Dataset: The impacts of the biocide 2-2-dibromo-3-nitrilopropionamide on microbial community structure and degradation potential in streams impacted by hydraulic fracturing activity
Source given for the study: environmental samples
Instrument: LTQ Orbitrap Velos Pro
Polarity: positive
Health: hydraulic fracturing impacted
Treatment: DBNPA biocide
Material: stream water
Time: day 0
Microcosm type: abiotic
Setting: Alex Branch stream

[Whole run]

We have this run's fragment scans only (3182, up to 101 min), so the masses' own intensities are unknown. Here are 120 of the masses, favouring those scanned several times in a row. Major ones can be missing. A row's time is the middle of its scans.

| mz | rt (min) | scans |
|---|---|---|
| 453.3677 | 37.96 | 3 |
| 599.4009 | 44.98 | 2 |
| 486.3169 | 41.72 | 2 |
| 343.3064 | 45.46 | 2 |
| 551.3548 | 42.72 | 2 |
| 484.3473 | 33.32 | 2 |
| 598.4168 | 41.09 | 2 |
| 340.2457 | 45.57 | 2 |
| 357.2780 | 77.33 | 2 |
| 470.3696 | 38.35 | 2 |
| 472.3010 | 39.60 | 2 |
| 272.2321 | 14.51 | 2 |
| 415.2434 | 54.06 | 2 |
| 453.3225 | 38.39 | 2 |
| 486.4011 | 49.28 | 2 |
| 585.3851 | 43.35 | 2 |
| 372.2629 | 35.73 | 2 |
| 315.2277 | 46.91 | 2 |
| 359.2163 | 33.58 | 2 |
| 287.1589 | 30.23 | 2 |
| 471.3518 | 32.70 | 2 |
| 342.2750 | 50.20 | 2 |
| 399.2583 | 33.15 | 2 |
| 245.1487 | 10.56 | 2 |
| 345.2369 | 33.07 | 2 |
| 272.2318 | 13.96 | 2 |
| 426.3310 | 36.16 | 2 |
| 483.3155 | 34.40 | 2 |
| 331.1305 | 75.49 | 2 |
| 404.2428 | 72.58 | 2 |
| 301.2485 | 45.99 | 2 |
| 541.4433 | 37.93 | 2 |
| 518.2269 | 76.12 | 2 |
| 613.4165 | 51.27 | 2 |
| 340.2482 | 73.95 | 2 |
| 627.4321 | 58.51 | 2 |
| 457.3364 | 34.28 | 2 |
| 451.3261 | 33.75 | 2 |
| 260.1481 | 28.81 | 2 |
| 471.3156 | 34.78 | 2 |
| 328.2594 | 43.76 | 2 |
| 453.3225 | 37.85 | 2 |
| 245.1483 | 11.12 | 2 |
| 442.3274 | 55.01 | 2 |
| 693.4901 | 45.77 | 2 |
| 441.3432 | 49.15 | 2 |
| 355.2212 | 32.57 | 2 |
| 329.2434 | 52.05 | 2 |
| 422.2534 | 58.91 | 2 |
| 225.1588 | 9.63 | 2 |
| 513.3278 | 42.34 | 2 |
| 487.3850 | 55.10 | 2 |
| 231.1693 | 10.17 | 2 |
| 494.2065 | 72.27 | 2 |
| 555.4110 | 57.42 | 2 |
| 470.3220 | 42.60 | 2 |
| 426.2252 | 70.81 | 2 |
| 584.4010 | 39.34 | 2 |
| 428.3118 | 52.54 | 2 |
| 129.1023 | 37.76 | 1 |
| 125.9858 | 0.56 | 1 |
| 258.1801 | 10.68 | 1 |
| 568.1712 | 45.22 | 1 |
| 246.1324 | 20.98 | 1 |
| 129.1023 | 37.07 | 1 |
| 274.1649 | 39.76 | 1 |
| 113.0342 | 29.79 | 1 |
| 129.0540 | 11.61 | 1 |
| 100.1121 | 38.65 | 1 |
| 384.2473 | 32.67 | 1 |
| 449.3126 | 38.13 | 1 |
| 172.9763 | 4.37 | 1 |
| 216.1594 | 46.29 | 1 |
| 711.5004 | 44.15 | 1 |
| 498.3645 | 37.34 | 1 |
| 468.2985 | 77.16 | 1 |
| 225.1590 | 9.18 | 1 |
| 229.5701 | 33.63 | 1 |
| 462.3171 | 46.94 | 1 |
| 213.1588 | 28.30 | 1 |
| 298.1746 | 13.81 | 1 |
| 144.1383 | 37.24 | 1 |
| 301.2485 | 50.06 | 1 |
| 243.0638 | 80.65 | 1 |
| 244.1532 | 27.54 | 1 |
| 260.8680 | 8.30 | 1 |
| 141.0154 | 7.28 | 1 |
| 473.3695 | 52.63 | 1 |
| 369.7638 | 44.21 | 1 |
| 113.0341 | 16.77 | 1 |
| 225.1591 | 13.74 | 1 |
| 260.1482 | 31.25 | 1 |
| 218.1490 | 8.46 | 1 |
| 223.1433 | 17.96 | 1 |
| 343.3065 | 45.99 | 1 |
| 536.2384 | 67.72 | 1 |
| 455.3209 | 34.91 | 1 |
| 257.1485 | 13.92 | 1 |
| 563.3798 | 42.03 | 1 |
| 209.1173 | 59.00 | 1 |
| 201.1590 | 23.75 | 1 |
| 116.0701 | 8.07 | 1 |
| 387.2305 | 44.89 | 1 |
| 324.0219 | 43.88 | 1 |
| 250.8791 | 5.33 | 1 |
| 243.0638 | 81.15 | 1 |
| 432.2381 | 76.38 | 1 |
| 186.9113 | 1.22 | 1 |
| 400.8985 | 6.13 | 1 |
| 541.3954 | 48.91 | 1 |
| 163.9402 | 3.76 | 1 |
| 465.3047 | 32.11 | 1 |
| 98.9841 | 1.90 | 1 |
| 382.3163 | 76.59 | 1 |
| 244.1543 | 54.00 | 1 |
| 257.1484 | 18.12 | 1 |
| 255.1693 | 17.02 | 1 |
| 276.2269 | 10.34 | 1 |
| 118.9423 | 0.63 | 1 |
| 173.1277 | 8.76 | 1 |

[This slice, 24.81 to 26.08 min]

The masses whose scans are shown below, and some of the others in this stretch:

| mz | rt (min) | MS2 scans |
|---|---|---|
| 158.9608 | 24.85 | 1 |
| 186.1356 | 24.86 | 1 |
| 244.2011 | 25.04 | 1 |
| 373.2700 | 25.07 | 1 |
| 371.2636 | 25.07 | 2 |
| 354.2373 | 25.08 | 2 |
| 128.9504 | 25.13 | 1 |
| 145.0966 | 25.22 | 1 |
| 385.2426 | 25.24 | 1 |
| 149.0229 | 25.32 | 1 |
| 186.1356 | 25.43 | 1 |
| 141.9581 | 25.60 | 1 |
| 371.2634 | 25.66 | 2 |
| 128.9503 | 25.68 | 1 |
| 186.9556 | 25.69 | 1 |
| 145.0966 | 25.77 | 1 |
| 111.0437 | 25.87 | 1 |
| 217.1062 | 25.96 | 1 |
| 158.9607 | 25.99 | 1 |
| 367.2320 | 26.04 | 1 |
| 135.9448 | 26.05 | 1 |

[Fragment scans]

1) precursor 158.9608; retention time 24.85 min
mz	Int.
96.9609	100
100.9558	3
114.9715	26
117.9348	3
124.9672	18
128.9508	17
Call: Reads as inorganic or metal-containing ion. Estimated probability 0.80.

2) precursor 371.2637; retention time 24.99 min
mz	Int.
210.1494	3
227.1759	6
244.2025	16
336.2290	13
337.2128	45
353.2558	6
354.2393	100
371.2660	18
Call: [M+H]+ of C18H34N4O4; a weak lead is N'-[6-[(6-amino-6-oxohexanoyl)amino]hexyl]hexanediamide, NC(=O)CCCCC(=O)NCCCCCCNC(=O)CCCCC(N)=O or something close to it. Estimated probability 0.50.
Possible structures for C18H34N4O4 [M+H]+ (probability): N'-[6-[(6-amino-6-oxohexanoyl)amino]hexyl]hexanediamide, NC(=O)CCCCC(=O)NCCCCCCNC(=O)CCCCC(N)=O (0.39); none of these (0.61)
Peak formulas, by exact mass: 227.1759 C12H23N2O2+; 244.2025 C12H26N3O2+; 336.2290 C18H30N3O3+; 353.2558 C18H33N4O3+; 354.2393 C18H32N3O4+; 371.2660 precursor

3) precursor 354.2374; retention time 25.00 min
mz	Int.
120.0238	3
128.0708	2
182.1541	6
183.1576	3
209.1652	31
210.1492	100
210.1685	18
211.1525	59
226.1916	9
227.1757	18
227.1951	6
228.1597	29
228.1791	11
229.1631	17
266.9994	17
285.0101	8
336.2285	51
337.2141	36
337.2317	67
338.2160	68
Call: Ion C18H32N3O4+, likely [M+H]+ of C18H31N3O4; structure open. Estimated probability 0.82.
Possible structures for C18H31N3O4 [M+H]+ (probability): O=C1CCCCC(=O)NC(=O)CCCCC(=O)NCCCCCCN1 (in silico) (0.11); none of these (0.89)
Peak formulas, by exact mass: 182.1541 C11H20NO+; 209.1652 C12H21N2O+; 210.1492 C12H20NO2+; 226.1916 C12H24N3O+; 227.1757 C12H23N2O2+; 228.1597 C12H22NO3+; 336.2285 C18H30N3O3+; 337.2141 C18H29N2O4+

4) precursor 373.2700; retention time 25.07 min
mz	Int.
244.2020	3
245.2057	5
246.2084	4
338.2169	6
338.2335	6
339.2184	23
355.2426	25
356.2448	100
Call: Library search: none. Tentative formulas, best first: C19H37N2O5+, score 0.76. Top candidate: [M+H]+ of C19H36N2O5. Assuming C19H37N2O5+: assigned ions: 356.2448 C19H34NO5+, 338.2335 C19H32NO4+. Precursor loses NH3 to 356.2448.

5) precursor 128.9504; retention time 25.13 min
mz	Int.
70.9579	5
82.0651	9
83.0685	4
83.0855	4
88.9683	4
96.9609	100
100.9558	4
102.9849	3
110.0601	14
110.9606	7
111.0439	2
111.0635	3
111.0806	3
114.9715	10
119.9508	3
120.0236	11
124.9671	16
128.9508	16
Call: Ion C2H3Cl2O2+, likely [M+H]+ of C2H2Cl2O2; structure open.

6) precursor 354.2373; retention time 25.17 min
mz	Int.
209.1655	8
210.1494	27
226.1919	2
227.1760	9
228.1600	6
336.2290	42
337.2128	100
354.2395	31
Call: Composition C18H32N3O4+; not identified further. Estimated probability 1.00.
Peak formulas, by exact mass: 209.1655 C12H21N2O+; 210.1494 C12H20NO2+; 227.1760 C12H23N2O2+; 228.1600 C12H22NO3+; 336.2290 C18H30N3O3+; 337.2128 C18H29N2O4+; 354.2395 precursor

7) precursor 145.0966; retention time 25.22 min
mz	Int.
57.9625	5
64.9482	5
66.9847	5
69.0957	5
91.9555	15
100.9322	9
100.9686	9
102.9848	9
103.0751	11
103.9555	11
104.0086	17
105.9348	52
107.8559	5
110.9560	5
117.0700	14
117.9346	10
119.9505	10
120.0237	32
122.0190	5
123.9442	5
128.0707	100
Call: Ion C6H13N2O2+, likely [M+H]+ of C6H12N2O2; structure open. Much of the strong signal is not assigned to this ion.

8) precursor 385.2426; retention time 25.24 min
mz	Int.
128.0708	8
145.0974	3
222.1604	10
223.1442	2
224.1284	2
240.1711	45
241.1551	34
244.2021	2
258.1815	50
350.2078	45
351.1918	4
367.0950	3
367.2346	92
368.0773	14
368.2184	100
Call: Ion C18H33N4O5+, likely [M+H]+ of C18H32N4O5; structure open. Estimated probability 0.91.
Peak formulas, by exact mass: 128.0708 C6H10NO2+; 222.1604 C12H20N3O+; 240.1711 C12H22N3O2+; 241.1551 C12H21N2O3+; 258.1815 C12H24N3O3+; 350.2078 C18H28N3O4+; 367.2346 C18H31N4O4+; 368.2184 C18H30N3O5+

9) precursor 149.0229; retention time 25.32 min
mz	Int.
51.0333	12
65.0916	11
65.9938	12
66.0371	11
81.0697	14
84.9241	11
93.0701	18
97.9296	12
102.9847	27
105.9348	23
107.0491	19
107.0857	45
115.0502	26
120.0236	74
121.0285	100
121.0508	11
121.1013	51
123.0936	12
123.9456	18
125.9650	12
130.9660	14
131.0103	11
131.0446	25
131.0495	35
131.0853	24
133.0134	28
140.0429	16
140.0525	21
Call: Ion formula probably C8H5O3+. Much of the strong signal is not assigned to this ion.

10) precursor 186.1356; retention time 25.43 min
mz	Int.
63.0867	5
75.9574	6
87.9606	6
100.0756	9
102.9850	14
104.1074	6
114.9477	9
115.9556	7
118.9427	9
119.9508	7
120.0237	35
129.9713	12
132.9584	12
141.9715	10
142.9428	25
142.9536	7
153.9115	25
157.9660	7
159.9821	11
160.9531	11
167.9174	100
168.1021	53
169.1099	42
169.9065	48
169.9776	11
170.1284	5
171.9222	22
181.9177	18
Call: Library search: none. No confident formula. Precursor loses NH3 to 169.1099.

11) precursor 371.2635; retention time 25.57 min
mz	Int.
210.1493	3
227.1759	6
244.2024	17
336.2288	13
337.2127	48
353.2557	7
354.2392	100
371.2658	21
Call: [M+H]+ of C18H34N4O4; a weak lead is N'-[6-[(6-amino-6-oxohexanoyl)amino]hexyl]hexanediamide, NC(=O)CCCCC(=O)NCCCCCCNC(=O)CCCCC(N)=O or something close to it. Estimated probability 0.50.
Possible structures for C18H34N4O4 [M+H]+ (probability): N'-[6-[(6-amino-6-oxohexanoyl)amino]hexyl]hexanediamide, NC(=O)CCCCC(=O)NCCCCCCNC(=O)CCCCC(N)=O (0.39); none of these (0.61)
Peak formulas, by exact mass: 227.1759 C12H23N2O2+; 244.2024 C12H26N3O2+; 336.2288 C18H30N3O3+; 353.2557 C18H33N4O3+; 354.2392 C18H32N3O4+; 371.2658 precursor

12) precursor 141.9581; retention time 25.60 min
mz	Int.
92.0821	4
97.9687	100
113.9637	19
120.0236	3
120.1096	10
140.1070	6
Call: Reads as inorganic or metal-containing ion. Estimated probability 0.80.

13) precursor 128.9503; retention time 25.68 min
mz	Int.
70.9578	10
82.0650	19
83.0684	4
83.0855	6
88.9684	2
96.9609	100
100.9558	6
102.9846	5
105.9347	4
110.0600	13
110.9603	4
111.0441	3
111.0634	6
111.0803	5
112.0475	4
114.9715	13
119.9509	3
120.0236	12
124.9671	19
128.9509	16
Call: Ion C2H3Cl2O2+, likely [M+H]+ of C2H2Cl2O2; structure open.

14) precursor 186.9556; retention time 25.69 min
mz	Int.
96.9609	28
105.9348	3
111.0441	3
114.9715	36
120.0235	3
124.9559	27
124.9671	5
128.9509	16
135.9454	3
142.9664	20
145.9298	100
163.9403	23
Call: Reads as inorganic or metal-containing ion. Estimated probability 0.80.

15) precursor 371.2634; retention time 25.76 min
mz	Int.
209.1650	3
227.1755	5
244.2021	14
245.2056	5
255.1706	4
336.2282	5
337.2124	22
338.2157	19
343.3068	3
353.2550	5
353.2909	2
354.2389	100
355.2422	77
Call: Ion C18H35N4O4+, likely [M+H]+ of C18H34N4O4; structure open. Much of the strong signal is not assigned to this ion.

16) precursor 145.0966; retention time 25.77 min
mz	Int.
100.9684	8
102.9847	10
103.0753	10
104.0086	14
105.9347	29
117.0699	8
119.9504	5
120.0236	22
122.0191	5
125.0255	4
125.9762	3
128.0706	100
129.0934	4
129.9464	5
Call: Ion C6H13N2O2+, likely [M+H]+ of C6H12N2O2; structure open. Estimated probability 0.72.
Possible structures for C6H12N2O2 [M+H]+ (probability): Adipamide, NC(=O)CCCCC(N)=O (0.15); 3-methylpentanediamide, CC(CC(N)=O)CC(N)=O (0.03); none of these (0.82)
Peak formulas, by exact mass: 103.0753 C5H11O2+; 128.0706 C6H10NO2+

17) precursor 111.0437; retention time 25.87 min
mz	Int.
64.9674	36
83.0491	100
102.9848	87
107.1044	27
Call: Ion C6H7O2+, likely [M+H]+ of C6H6O2; structure open. Much of the strong signal is not assigned to this ion.

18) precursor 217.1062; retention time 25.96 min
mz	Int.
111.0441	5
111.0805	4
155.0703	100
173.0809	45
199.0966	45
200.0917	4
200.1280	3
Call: Ion formula probably C10H17O5+. The call may need more than this one scan. Estimated probability 0.75.
Possible structures (probability): bis(2-hydroxyethyl) hexanedioate, O=C(CCCCC(=O)OCCO)OCCO as [M+H-H2O]+ (0.10); Lactone G (AA-DEG), O=C1CCCCC(=O)OCCOCCO1 as [M+H]+ (0.10); 6-[2-(2-hydroxyethoxy)ethoxy]-6-oxohexanoic acid, O=C(O)CCCCC(=O)OCCOCCO as [M+H-H2O]+ (0.07); none of these (0.73)
Peak formulas, by exact mass: 111.0441 C6H7O2+; 111.0805 C7H11O+; 155.0703 C8H11O3+; 173.0809 C8H13O4+; 199.0966 C10H15O4+

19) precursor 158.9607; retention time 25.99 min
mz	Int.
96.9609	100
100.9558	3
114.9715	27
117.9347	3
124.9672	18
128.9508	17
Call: Reads as inorganic or metal-containing ion. Estimated probability 0.80.

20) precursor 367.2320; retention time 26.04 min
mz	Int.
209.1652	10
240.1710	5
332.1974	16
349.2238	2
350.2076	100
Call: Composition C18H31N4O4+; not identified further. Estimated probability 0.99.
Peak formulas, by exact mass: 209.1652 C12H21N2O+; 240.1710 C12H22N3O2+; 332.1974 C18H26N3O3+; 350.2076 C18H28N3O4+

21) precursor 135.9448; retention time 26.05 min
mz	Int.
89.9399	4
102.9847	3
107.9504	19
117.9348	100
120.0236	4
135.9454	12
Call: Reads as inorganic or metal-containing ion. Estimated probability 0.80.

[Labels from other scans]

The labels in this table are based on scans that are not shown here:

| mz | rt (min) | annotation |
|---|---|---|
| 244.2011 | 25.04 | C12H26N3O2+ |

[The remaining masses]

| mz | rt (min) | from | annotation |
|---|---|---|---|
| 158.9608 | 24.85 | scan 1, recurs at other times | probably an inorganic or metal-containing ion (perhaps background, or a peak's tail) |
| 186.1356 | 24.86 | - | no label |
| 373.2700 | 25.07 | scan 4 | no label |
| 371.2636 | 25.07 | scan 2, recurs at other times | tentatively N'-[6-[(6-amino-6-oxohexanoyl)amino]hexyl]hexanediamide or an isomer, C18H34N4O4 [M+H]+, usually a lab contaminant (perhaps background, or a peak's tail) |
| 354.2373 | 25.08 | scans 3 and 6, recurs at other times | probably C18H31N3O4 [M+H]+ (perhaps background, or a peak's tail) |
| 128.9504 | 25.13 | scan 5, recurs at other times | probably C2H2Cl2O2 [M+H]+ (perhaps background, or a peak's tail) |
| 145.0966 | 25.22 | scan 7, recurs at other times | probably C6H12N2O2 [M+H]+ (the spectrum may be mixed) (perhaps background, or a peak's tail) |
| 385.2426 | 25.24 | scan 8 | probably C18H32N4O5 [M+H]+ |
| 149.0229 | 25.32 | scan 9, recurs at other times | tentatively C8H5O3+ (the spectrum may be mixed) (perhaps background, or a peak's tail) |
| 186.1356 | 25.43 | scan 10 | no label |
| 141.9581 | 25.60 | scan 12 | probably an inorganic or metal-containing ion |
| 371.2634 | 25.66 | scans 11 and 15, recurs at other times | tentatively N'-[6-[(6-amino-6-oxohexanoyl)amino]hexyl]hexanediamide or an isomer, C18H34N4O4 [M+H]+, usually a lab contaminant (perhaps background, or a peak's tail) |
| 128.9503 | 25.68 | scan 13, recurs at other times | probably C2H2Cl2O2 [M+H]+ (perhaps background, or a peak's tail) |
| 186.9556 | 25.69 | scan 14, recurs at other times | probably an inorganic or metal-containing ion (perhaps background, or a peak's tail) |
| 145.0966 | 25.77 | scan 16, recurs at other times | probably C6H12N2O2 [M+H]+ (perhaps background, or a peak's tail) |
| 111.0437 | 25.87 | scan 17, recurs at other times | probably C6H6O2 [M+H]+ (the spectrum may be mixed) (perhaps background, or a peak's tail) |
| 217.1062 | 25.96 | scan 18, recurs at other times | tentatively C10H17O5+ (perhaps background, or a peak's tail) |
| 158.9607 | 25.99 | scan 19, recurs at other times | probably an inorganic or metal-containing ion (perhaps background, or a peak's tail) |
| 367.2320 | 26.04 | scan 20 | C18H31N4O4+ |
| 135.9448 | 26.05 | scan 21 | probably an inorganic or metal-containing ion |